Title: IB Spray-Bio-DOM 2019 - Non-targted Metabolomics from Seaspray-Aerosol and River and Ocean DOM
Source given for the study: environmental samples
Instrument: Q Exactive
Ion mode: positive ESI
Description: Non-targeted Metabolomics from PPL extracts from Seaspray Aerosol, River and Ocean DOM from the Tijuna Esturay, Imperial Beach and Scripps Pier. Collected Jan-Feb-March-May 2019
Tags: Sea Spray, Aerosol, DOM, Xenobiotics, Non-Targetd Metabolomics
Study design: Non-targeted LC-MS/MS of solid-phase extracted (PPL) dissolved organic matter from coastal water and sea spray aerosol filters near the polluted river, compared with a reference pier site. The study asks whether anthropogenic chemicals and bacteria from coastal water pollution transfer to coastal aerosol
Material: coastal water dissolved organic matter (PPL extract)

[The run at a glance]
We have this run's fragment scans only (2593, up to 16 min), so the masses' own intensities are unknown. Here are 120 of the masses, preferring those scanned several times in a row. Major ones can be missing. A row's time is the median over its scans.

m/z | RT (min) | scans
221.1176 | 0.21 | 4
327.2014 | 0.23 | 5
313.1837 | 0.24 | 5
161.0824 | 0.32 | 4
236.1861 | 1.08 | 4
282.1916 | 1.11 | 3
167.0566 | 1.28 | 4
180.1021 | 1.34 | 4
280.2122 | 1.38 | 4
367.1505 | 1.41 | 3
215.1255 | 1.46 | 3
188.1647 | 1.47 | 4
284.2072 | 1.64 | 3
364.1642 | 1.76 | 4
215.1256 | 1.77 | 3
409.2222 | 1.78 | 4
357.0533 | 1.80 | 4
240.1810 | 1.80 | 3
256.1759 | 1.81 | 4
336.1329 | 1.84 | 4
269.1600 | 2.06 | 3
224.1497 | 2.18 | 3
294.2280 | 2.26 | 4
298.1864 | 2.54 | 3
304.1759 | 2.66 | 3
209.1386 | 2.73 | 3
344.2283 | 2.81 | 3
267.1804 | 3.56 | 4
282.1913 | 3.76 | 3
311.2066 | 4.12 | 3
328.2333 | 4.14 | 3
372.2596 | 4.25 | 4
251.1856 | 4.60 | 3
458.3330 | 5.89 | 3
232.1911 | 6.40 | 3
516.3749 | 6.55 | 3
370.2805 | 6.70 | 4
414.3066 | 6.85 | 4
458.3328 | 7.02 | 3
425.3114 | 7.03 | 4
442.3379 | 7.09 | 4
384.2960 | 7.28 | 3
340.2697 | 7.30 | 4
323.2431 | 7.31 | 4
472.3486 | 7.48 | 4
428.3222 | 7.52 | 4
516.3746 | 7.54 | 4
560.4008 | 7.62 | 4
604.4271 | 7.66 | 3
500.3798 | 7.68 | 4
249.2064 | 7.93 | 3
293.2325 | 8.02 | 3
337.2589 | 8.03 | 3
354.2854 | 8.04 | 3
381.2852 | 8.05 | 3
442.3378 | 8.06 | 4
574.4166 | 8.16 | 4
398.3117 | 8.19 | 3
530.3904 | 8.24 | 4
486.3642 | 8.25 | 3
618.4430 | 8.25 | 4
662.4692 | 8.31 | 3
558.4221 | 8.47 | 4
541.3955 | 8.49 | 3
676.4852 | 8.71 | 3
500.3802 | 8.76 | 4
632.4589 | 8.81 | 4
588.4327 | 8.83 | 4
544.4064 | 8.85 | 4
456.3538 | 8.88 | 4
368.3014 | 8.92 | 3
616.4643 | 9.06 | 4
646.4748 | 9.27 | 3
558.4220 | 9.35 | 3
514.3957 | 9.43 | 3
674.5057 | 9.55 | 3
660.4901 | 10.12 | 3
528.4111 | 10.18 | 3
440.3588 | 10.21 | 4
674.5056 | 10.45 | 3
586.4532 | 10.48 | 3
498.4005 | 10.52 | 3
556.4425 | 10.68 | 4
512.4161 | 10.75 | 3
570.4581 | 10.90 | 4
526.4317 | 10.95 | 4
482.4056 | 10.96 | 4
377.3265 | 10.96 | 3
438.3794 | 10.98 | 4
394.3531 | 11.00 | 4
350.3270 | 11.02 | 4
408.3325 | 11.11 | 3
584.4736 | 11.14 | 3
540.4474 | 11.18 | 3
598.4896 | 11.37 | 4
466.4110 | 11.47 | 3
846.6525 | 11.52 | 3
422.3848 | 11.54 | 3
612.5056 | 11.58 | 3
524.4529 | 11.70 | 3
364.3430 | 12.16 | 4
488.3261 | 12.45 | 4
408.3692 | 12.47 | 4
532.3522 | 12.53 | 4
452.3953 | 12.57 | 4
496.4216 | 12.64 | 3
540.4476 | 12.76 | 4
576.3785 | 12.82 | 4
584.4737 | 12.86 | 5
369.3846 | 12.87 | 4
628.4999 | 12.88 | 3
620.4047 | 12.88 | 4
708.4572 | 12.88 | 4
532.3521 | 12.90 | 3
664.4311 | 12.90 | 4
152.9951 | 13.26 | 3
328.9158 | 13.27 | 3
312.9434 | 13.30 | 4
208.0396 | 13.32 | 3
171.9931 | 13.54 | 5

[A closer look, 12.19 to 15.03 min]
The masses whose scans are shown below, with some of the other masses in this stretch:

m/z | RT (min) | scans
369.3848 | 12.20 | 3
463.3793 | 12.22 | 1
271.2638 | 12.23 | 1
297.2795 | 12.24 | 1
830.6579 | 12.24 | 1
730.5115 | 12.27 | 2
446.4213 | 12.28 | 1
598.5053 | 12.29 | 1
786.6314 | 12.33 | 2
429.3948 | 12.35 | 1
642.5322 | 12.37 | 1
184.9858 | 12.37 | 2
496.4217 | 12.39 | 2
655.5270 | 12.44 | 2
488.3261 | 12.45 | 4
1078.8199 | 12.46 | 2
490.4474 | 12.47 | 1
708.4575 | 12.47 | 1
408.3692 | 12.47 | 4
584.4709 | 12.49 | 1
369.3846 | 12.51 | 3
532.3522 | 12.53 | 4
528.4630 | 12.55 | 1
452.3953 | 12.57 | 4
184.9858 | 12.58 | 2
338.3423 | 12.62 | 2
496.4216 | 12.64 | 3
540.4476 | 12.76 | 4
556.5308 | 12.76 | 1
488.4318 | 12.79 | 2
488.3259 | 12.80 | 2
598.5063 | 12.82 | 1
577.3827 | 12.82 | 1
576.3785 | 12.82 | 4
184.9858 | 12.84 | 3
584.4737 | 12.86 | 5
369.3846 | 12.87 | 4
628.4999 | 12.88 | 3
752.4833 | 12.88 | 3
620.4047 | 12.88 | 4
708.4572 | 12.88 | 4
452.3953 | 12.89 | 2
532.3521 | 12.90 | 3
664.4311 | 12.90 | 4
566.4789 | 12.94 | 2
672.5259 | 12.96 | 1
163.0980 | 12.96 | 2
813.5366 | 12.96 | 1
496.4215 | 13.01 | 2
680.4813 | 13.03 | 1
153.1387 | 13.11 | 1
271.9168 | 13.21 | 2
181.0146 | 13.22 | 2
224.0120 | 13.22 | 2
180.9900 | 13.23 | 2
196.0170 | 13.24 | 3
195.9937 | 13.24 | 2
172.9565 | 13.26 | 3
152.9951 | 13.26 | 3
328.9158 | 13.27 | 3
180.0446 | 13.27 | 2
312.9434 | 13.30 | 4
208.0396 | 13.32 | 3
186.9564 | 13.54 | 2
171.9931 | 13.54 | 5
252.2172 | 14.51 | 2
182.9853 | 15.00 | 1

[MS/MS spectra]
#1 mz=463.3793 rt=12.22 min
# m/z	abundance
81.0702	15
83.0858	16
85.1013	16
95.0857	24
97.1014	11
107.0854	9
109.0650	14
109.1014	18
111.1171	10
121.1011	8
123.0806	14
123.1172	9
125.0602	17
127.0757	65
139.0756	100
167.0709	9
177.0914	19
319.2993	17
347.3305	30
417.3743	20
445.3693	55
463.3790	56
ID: The ion is C29H51O4+.
Peaks:
463.3790 precursor
445.3693 C29H49O3+ loss of H2O
417.3743 C28H49O2+ loss of CH2O2
347.3305 C24H43O+
319.2993 C22H39O+
177.0914 C11H13O2+
167.0709 C9H11O3+
139.0756 C8H11O2+
127.0757 C7H11O2+
125.0602 C7H9O2+
123.1172 C9H15+
123.0806 C8H11O+
121.1011 C9H13+
111.1171 C8H15+
109.1014 C8H13+
109.0650 C7H9O+
107.0854 C8H11+
97.1014 C7H13+
95.0857 C7H11+
85.1013 C6H13+
83.0858 C6H11+
81.0702 C6H9+

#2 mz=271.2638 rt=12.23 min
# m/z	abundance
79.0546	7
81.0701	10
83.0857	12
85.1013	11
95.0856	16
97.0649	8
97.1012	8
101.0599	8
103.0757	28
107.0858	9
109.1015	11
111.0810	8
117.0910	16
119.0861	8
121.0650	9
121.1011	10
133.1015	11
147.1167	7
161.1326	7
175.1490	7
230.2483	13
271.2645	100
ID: [M+H]+ of C17H34O2; probably Methyl hexadecanoate, CCCCCCCCCCCCCCCC(=O)OC or a near isomer. Class: Fatty Acyls.
Peaks:
271.2645 precursor
121.1011 C9H13+
117.0910 C6H13O2+
111.0810 C7H11O+
109.1015 C8H13+
107.0858 C8H11+
103.0757 C5H11O2+
101.0599 C5H9O2+
97.1012 C7H13+
97.0649 C6H9O+
95.0856 C7H11+
85.1013 C6H13+
83.0857 C6H11+
81.0701 C6H9+
79.0546 C6H7+
Ranked candidates for C17H34O2 [M+H]+:
Methyl hexadecanoate, CCCCCCCCCCCCCCCC(=O)OC 29%
none of these 71%

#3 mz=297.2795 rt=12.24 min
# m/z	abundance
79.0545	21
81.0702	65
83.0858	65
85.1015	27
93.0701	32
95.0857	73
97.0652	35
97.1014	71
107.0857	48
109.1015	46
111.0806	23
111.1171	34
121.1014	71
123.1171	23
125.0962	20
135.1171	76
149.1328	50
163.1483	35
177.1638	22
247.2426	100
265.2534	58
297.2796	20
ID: The ion is C19H37O2+. Class: Fatty Acyls.
Peaks:
297.2796 precursor
265.2534 C18H33O+ loss of CH4O
247.2426 C18H31+
163.1483 C12H19+
149.1328 C11H17+
135.1171 C10H15+
125.0962 C8H13O+
123.1171 C9H15+
121.1014 C9H13+
111.1171 C8H15+
111.0806 C7H11O+
109.1015 C8H13+
107.0857 C8H11+
97.1014 C7H13+
97.0652 C6H9O+
95.0857 C7H11+
93.0701 C7H9+
85.1015 C6H13+
83.0858 C6H11+
81.0702 C6H9+
79.0545 C6H7+

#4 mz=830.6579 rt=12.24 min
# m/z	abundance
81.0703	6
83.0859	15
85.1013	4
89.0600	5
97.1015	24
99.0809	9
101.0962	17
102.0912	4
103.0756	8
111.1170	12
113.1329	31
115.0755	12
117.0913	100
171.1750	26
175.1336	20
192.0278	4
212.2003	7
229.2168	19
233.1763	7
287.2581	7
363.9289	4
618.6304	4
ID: C43H92NO13+; most likely C43H88O13 as [M+NH4]+. No structure assigned.
Peaks:
287.2581 C17H35O3+
229.2168 C14H29O2+
212.2003 C13H26NO+
175.1336 C9H19O3+
171.1750 C11H23O+
117.0913 C6H13O2+
115.0755 C6H11O2+
113.1329 C8H17+
111.1170 C8H15+
103.0756 C5H11O2+
101.0962 C6H13O+
99.0809 C6H11O+
97.1015 C7H13+
89.0600 C4H9O2+
83.0859 C6H11+
81.0703 C6H9+

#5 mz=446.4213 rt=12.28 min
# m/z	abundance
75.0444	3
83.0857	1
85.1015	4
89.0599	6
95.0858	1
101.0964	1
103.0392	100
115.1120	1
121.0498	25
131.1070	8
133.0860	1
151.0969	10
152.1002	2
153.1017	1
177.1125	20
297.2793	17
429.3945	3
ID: The ion is C26H56NO4+.
Peaks:
151.0969 C6H15O4+
131.1070 C7H15O2+
121.0498 C4H9O4+
103.0392 C4H7O3+

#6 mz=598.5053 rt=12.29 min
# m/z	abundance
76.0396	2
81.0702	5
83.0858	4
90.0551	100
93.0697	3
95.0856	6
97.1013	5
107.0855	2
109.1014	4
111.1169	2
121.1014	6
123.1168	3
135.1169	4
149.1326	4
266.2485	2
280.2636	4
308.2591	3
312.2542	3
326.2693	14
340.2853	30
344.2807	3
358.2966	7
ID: The ion is C35H68NO6+. Class: Carboxylic acids and derivatives.
Peaks:
358.2966 C20H40NO4+
340.2853 C20H38NO3+
326.2693 C19H36NO3+
135.1169 C10H15+
121.1014 C9H13+
109.1014 C8H13+
97.1013 C7H13+
95.0856 C7H11+
90.0551 C3H8NO2+
83.0858 C6H11+
81.0702 C6H9+

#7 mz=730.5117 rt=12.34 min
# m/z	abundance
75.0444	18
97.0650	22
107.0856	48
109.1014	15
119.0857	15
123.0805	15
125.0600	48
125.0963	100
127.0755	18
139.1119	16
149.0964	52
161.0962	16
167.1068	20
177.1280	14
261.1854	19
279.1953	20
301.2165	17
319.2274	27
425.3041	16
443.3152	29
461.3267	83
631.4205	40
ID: Tentatively CCCOC1CC2(CCC(C)(C3CCC(CC)(C4OC(C5OC(O)(CO)C(C)CC5C)CC4C)O3)O2)OC(C(C)C(OC)C(C)C(=O)O)C1C or a related isomer (C39H68O11, [M+NH4]+).
Peaks:
631.4205 C37H59O8+
319.2274 C20H31O3+
301.2165 C20H29O2+
279.1953 C17H27O3+
261.1854 C17H25O2+
177.1280 C12H17O+
167.1068 C10H15O2+
161.0962 C11H13O+
149.0964 C10H13O+
139.1119 C9H15O+
127.0755 C7H11O2+
125.0963 C8H13O+
125.0600 C7H9O2+
123.0805 C8H11O+
119.0857 C9H11+
109.1014 C8H13+
107.0856 C8H11+
97.0650 C6H9O+
75.0444 C3H7O2+

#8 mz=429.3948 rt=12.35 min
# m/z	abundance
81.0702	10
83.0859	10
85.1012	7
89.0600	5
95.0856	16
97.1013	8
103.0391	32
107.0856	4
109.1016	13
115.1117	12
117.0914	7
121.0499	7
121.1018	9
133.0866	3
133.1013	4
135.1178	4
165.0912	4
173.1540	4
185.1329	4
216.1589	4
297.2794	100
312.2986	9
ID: C26H53O4+; most likely C26H52O4 as [M+H]+. No structure assigned.
Peaks:
297.2794 C19H37O2+
121.1018 C9H13+
121.0499 C4H9O4+
117.0914 C6H13O2+
115.1117 C7H15O+
109.1016 C8H13+
107.0856 C8H11+
103.0391 C4H7O3+
97.1013 C7H13+
95.0856 C7H11+
85.1012 C6H13+
83.0859 C6H11+
81.0702 C6H9+

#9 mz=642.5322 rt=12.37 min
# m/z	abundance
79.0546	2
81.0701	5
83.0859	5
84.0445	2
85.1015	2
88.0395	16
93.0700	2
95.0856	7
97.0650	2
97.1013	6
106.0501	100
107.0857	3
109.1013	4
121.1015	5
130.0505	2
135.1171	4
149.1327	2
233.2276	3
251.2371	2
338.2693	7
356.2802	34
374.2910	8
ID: C37H72NO7+; most likely C37H71NO7 as [M+H]+. No structure assigned. Class: Carboxylic acids and derivatives.
Peaks:
374.2910 C20H40NO5+
356.2802 C20H38NO4+
338.2693 C20H36NO3+
135.1171 C10H15+
121.1015 C9H13+
109.1013 C8H13+
106.0501 C3H8NO3+
97.1013 C7H13+
95.0856 C7H11+
88.0395 C3H6NO2+
83.0859 C6H11+
81.0701 C6H9+
Ranked candidates for C37H71NO7 [M+H]+:
CC(C)CCCCCCCCCCCC(O)CC(=O)OC(CCCCCCCCCCCC(C)C)CC(=O)NC(CO)C(=O)O (in silico) 14%
none of these 86%

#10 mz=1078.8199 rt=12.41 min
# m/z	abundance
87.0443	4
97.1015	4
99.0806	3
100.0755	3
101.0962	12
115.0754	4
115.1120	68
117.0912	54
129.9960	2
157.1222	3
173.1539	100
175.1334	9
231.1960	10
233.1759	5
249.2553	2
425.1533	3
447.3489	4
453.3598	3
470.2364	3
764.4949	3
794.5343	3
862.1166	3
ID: Small ions: 173.1539 C10H21O2+, 117.0912 C6H13O2+, 115.1120 C7H15O+, 101.0962 C6H13O+.

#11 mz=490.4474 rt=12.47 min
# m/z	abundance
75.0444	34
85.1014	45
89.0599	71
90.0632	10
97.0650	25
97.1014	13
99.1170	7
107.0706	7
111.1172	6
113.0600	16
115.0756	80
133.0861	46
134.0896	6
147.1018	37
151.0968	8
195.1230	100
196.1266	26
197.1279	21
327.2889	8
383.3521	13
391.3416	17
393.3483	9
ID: Tentative composition C28H60NO5+.
Peaks:
391.3416 C22H47O5+ loss of C6H13N
195.1230 C8H19O5+
151.0968 C6H15O4+
147.1018 C7H15O3+
115.0756 C6H11O2+
113.0600 C6H9O2+
111.1172 C8H15+
107.0706 C4H11O3+
99.1170 C7H15+
97.1014 C7H13+
97.0650 C6H9O+
85.1014 C6H13+
75.0444 C3H7O2+

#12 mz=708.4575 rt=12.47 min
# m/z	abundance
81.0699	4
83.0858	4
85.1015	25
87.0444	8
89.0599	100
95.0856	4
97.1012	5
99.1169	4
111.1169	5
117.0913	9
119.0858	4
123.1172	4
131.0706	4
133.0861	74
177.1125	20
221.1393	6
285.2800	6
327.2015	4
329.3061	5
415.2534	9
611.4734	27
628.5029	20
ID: C32H70NO13S+; most likely C32H66O13S as [M+NH4]+. No structure assigned. Class: Organic sulfuric acids and derivatives.
Peaks:
611.4734 C32H67O10+ loss of H3NO3S
415.2534 C18H39O10+
329.3061 C20H41O3+
285.2800 C18H37O2+
221.1393 C10H21O5+
177.1125 C8H17O4+
117.0913 C6H13O2+
111.1169 C8H15+
97.1012 C7H13+
95.0856 C7H11+
89.0599 C4H9O2+
87.0444 C4H7O2+
85.1015 C6H13+
83.0858 C6H11+
Ranked candidates for C32H66O13S [M+NH4]+:
CCCCCCCCCCCCCCOCCOCCOCCOCCOCCOCCOCCOCCOCCOS(=O)(=O)O 50%
none of these 50%

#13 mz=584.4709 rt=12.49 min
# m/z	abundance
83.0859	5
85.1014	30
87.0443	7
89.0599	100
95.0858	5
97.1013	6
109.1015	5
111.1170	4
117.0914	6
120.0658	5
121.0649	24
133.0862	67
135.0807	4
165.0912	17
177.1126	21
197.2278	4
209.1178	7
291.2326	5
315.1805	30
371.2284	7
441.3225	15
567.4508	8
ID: Small ions: 165.0912 C10H13O2+, 121.0649 C8H9O+, 120.0658 C4H10NO3+, 117.0914 C6H13O2+, 109.1015 C8H13+, 97.1013 C7H13+, 95.0858 C7H11+, 89.0599 C4H9O2+, 87.0443 C4H7O2+, 85.1014 C6H13+. Often a marker: 89.0599 (polyethylene glycol unit); isomers are possible.

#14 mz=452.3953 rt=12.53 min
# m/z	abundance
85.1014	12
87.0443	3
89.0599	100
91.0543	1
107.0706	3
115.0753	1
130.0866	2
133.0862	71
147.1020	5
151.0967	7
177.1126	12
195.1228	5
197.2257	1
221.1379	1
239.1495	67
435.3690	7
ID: C24H54NO6+; most likely C24H50O6 as [M+NH4]+. No structure assigned. Class: Organooxygen compounds.
Peaks:
435.3690 C24H51O6+ loss of NH3
239.1495 C10H23O6+
195.1228 C8H19O5+
151.0967 C6H15O4+
147.1020 C7H15O3+
85.1014 C6H13+
Ranked candidates for C24H50O6 [M+NH4]+:
CCCCCCCCCCCCCCOCCOCCOCCOCCOCCO 55%
none of these 45%

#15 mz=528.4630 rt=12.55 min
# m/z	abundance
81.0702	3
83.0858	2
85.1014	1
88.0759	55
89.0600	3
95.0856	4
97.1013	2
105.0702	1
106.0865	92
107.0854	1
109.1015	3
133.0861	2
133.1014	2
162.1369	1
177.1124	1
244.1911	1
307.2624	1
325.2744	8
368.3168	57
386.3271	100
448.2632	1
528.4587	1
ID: The ion is C31H62NO5+. Class: Fatty Acyls.
Peaks:
528.4587 precursor
386.3271 C22H44NO4+
368.3168 C22H42NO3+
325.2744 C20H37O3+
106.0865 C4H12NO2+
95.0856 C7H11+
88.0759 C4H10NO+

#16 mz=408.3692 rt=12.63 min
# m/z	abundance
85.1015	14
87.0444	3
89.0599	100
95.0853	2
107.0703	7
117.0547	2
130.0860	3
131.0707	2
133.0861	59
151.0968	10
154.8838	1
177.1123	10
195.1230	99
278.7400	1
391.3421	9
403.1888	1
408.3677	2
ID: C22H50NO5+; most likely C22H46O5 as [M+NH4]+. No structure assigned. Class: Organooxygen compounds.
Peaks:
408.3677 precursor
391.3421 C22H47O5+ loss of NH3
195.1230 C8H19O5+
151.0968 C6H15O4+
107.0703 C4H11O3+
85.1015 C6H13+
Ranked candidates for C22H46O5 [M+NH4]+:
2-[2-[2-(2-tetradecoxyethoxy)ethoxy]ethoxy]ethanol, CCCCCCCCCCCCCCOCCOCCOCCOCCO 61%
none of these 39%

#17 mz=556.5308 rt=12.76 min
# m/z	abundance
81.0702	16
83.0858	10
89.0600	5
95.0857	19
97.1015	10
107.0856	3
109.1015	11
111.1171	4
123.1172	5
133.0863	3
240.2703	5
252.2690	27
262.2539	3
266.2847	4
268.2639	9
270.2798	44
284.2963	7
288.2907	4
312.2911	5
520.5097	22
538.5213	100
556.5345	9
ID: C34H70NO4+; most likely C34H69NO4 as [M+H]+. No structure assigned. Class: Sphingolipids.
Peaks:
556.5345 precursor
538.5213 C34H68NO3+ loss of H2O
520.5097 C34H66NO2+ loss of 2 H2O
288.2907 C17H38NO2+
270.2798 C17H36NO+
268.2639 C17H34NO+
252.2690 C17H34N+
123.1172 C9H15+
109.1015 C8H13+
97.1015 C7H13+
95.0857 C7H11+
83.0858 C6H11+
81.0702 C6H9+

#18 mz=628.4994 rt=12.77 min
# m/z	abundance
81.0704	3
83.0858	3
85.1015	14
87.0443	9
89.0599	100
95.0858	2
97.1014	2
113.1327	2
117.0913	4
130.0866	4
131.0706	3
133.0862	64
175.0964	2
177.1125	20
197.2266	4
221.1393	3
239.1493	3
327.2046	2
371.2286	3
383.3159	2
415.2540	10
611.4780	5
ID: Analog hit: Polidocanol | CCCCCCCCCCCCOCCOCCOCCOCCOCCOCCOCCOCCOCCO | [M+NH4]+ | delta +28.0313 | +C2H4. So [M+NH4]+ of C32H66O10. Likely change: C2H4 more (chain two carbons longer, or two methyls). Treat the relationship as a lead only.
Peaks:
415.2540 C18H39O10+
371.2286 C16H35O9+
239.1493 C10H23O6+
221.1393 C10H21O5+
197.2266 C14H29+
177.1125 C8H17O4+
175.0964 C8H15O4+
131.0706 C6H11O3+
117.0913 C6H13O2+
113.1327 C8H17+
97.1014 C7H13+
89.0599 C4H9O2+
87.0443 C4H7O2+
85.1015 C6H13+
83.0858 C6H11+

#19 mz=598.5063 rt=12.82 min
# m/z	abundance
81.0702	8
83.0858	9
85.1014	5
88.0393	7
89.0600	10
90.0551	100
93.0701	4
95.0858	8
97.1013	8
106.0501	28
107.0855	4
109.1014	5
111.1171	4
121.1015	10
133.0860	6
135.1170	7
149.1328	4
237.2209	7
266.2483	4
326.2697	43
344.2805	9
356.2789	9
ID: Tentatively CC(C)CCCCCCCCCCCC(=O)OC(CCCCCCCCCCCC(C)C)CC(=O)NC(CO)C(=O)O or a related isomer (C35H67NO6, [M+H]+). Class: Carboxylic acids and derivatives.
Peaks:
344.2805 C19H38NO4+
326.2697 C19H36NO3+
237.2209 C16H29O+
149.1328 C11H17+
135.1170 C10H15+
121.1015 C9H13+
111.1171 C8H15+
109.1014 C8H13+
107.0855 C8H11+
106.0501 C3H8NO3+
97.1013 C7H13+
95.0858 C7H11+
90.0551 C3H8NO2+
88.0393 C3H6NO2+
85.1014 C6H13+
83.0858 C6H11+
81.0702 C6H9+

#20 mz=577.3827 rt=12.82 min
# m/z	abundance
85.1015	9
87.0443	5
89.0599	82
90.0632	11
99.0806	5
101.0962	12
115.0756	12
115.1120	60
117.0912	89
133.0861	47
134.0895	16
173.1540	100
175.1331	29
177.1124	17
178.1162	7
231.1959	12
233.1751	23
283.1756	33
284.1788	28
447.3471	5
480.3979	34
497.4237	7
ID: C26H58NO10S+; most likely C26H54O10S as [M+NH4]+. No structure assigned. What was isolated is the M+1 isotope of that ion.

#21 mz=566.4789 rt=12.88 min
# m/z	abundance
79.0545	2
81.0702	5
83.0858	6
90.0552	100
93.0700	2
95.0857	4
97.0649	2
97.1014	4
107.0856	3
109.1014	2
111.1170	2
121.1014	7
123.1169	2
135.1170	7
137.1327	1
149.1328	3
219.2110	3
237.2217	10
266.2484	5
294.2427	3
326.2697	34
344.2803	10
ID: The ion is C34H64NO5+. Class: Carboxylic acids and derivatives.
Peaks:
344.2803 C19H38NO4+
326.2697 C19H36NO3+
266.2484 C17H32NO+
237.2217 C16H29O+
135.1170 C10H15+
121.1014 C9H13+
97.1014 C7H13+
95.0857 C7H11+
90.0552 C3H8NO2+
83.0858 C6H11+
81.0702 C6H9+

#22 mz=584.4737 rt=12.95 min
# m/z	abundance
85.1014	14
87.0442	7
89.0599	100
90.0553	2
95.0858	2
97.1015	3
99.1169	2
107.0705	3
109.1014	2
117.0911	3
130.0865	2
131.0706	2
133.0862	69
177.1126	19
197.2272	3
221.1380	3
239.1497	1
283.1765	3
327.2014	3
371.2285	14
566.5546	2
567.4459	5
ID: Tentatively CCCCCCCCCCCCCCOCCOCCOCCOCCOCCOCCOCCOCCO or a related isomer (C30H62O9, [M+NH4]+). Class: Organooxygen compounds.
Peaks:
567.4459 C30H63O9+ loss of NH3
371.2285 C16H35O9+
177.1126 C8H17O4+
89.0599 C4H9O2+
87.0442 C4H7O2+
85.1014 C6H13+
Ranked candidates for C30H62O9 [M+NH4]+:
CCCCCCCCCCCCCCOCCOCCOCCOCCOCCOCCOCCOCCO 38%
none of these 62%

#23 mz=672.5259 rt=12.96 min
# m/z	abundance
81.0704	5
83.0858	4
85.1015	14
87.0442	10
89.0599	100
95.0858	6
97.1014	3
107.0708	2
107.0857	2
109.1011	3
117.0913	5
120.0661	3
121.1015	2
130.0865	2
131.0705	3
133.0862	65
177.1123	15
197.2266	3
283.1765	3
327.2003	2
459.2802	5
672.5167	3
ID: C34H74NO11+; most likely C34H70O11 as [M+NH4]+. No structure assigned. Class: Organooxygen compounds.
Peaks:
459.2802 C20H43O11+
177.1123 C8H17O4+
117.0913 C6H13O2+
95.0858 C7H11+
89.0599 C4H9O2+
87.0442 C4H7O2+
85.1015 C6H13+
83.0858 C6H11+
81.0704 C6H9+
Ranked candidates for C34H70O11 [M+NH4]+:
CCCCCCCCCCCCCCOCCOCCOCCOCCOCCOCCOCCOCCOCCOCCO 28%
CCCCCCCCCCCCC(C)OCCOCCOCCOCCOCCOCCOCCOCCOCCOCCO (in silico) 5%
none of these 67%

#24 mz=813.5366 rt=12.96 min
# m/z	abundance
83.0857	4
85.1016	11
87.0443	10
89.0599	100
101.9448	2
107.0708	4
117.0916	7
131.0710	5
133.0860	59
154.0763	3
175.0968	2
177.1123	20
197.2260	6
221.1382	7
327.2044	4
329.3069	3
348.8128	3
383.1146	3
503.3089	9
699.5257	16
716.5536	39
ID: Small ions: 117.0916 C6H13O2+, 89.0599 C4H9O2+, 87.0443 C4H7O2+, 85.1016 C6H13+. Often a marker: 89.0599 (polyethylene glycol unit); isomers are possible.

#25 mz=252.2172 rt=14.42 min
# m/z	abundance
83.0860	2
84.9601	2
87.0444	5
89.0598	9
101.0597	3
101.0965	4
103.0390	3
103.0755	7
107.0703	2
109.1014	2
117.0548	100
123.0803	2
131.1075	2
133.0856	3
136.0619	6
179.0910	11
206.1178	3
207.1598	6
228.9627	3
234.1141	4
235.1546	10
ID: Tentative composition C12H30NO4+.
Peaks:
207.1598 C10H23O4+ loss of C2H7N
117.0548 C5H9O3+
103.0755 C5H11O2+
89.0598 C4H9O2+
87.0444 C4H7O2+

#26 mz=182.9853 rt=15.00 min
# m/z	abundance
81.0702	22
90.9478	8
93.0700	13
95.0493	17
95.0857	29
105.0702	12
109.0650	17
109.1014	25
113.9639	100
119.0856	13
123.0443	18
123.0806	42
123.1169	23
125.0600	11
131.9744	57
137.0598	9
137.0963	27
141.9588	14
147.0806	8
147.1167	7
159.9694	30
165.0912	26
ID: Probably not a sample metabolite as such: iron adduct ion, FeC5H7N2O2+. A better scan would help confirm this.

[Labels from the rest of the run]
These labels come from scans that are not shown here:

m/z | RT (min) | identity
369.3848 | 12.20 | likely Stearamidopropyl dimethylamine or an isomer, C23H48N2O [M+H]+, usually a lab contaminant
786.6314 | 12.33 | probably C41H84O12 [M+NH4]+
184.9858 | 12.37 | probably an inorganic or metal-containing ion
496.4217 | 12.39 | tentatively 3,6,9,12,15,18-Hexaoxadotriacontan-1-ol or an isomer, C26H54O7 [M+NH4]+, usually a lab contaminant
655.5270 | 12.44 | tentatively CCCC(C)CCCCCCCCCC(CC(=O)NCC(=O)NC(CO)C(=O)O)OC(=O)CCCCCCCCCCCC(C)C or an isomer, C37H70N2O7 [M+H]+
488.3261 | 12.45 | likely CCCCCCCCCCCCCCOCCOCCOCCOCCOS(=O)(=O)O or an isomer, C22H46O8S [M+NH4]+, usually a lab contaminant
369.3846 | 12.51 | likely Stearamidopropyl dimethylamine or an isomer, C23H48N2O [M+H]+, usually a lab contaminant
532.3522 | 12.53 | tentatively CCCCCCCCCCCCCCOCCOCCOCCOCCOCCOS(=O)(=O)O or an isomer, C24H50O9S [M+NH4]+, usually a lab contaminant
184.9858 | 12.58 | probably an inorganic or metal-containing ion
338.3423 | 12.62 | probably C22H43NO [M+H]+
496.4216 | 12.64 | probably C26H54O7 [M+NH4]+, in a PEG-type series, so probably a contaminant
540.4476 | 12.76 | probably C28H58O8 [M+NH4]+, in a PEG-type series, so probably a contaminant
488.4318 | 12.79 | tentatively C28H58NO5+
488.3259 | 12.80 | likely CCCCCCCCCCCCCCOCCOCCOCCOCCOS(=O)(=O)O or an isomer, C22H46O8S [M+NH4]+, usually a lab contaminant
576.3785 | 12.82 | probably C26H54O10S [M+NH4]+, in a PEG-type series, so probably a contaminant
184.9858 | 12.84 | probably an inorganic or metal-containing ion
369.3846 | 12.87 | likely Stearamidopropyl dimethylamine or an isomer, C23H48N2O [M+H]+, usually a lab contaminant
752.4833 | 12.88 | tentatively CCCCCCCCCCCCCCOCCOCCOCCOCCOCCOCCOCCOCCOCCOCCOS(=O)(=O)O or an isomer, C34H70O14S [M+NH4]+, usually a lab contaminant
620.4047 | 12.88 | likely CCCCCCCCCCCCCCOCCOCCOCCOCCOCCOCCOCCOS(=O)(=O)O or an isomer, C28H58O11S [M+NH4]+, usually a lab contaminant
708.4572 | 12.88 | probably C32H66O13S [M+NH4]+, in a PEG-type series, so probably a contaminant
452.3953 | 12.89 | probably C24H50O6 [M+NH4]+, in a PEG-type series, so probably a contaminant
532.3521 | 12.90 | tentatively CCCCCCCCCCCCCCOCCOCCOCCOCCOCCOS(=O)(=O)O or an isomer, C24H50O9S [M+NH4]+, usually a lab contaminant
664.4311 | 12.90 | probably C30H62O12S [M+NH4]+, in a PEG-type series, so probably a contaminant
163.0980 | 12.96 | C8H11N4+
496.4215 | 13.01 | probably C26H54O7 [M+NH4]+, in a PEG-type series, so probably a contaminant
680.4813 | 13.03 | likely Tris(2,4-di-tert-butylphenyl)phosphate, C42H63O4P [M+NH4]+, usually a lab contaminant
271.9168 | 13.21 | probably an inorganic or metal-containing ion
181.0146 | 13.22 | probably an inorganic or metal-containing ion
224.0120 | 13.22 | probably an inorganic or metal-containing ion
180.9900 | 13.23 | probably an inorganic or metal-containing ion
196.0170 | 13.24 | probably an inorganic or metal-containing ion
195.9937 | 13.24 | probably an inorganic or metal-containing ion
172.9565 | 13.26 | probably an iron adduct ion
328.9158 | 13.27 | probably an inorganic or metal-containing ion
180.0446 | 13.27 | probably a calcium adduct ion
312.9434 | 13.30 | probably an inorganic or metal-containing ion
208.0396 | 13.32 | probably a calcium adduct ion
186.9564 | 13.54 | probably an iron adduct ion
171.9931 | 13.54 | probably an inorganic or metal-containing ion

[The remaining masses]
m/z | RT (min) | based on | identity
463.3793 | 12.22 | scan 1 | C29H51O4+
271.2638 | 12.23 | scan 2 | likely Methyl hexadecanoate or an isomer, C17H34O2 [M+H]+
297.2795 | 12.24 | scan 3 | C19H37O2+
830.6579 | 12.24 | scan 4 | probably C43H88O13 [M+NH4]+
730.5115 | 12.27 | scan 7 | tentatively CCCOC1CC2(CCC(C)(C3CCC(CC)(C4OC(C5OC(O)(CO)C(C)CC5C)CC4C)O3)O2)OC(C(C)C(OC)C(C)C(=O)O)C1C or an isomer, C39H68O11 [M+NH4]+
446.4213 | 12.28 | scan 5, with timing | probably [M+NH4]+ of the molecule that gives 429.3948 (C26H52O4)
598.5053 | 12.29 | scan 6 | C35H68NO6+
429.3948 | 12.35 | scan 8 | probably C26H52O4 [M+H]+
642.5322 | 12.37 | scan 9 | probably C37H71NO7 [M+H]+
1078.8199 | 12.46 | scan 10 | unlabelled
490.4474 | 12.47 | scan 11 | tentatively C28H60NO5+
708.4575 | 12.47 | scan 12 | probably C32H66O13S [M+NH4]+, in a PEG-type series, so probably a contaminant
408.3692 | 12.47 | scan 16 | probably C22H46O5 [M+NH4]+, in a PEG-type series, so probably a contaminant
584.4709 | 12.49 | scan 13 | unlabelled
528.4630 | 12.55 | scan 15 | C31H62NO5+
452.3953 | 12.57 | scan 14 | probably C24H50O6 [M+NH4]+, in a PEG-type series, so probably a contaminant
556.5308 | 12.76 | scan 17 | probably C34H69NO4 [M+H]+
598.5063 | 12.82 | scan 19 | tentatively CC(C)CCCCCCCCCCCC(=O)OC(CCCCCCCCCCCC(C)C)CC(=O)NC(CO)C(=O)O or an isomer, C35H67NO6 [M+H]+
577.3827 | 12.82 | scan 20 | perhaps an isotope peak of C26H58NO10S+
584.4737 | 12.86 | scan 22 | tentatively CCCCCCCCCCCCCCOCCOCCOCCOCCOCCOCCOCCOCCO or an isomer, C30H62O9 [M+NH4]+, usually a lab contaminant
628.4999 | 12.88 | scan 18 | probably C32H66O10 [M+NH4]+, in a PEG-type series, so probably a contaminant
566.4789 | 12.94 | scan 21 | C34H64NO5+
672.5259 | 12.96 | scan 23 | probably C34H70O11 [M+NH4]+, in a PEG-type series, so probably a contaminant
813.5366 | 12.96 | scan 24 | unlabelled
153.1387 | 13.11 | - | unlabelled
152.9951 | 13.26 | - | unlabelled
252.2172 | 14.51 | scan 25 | tentatively C12H30NO4+
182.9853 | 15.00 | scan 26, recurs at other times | probably an iron adduct ion (perhaps background, or a peak's tail)

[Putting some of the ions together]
- At 12.35 min, 2 masses probably come from one molecule, C26H52O4: 429.3948 [M+H]+ and 446.4213 [M+NH4]+.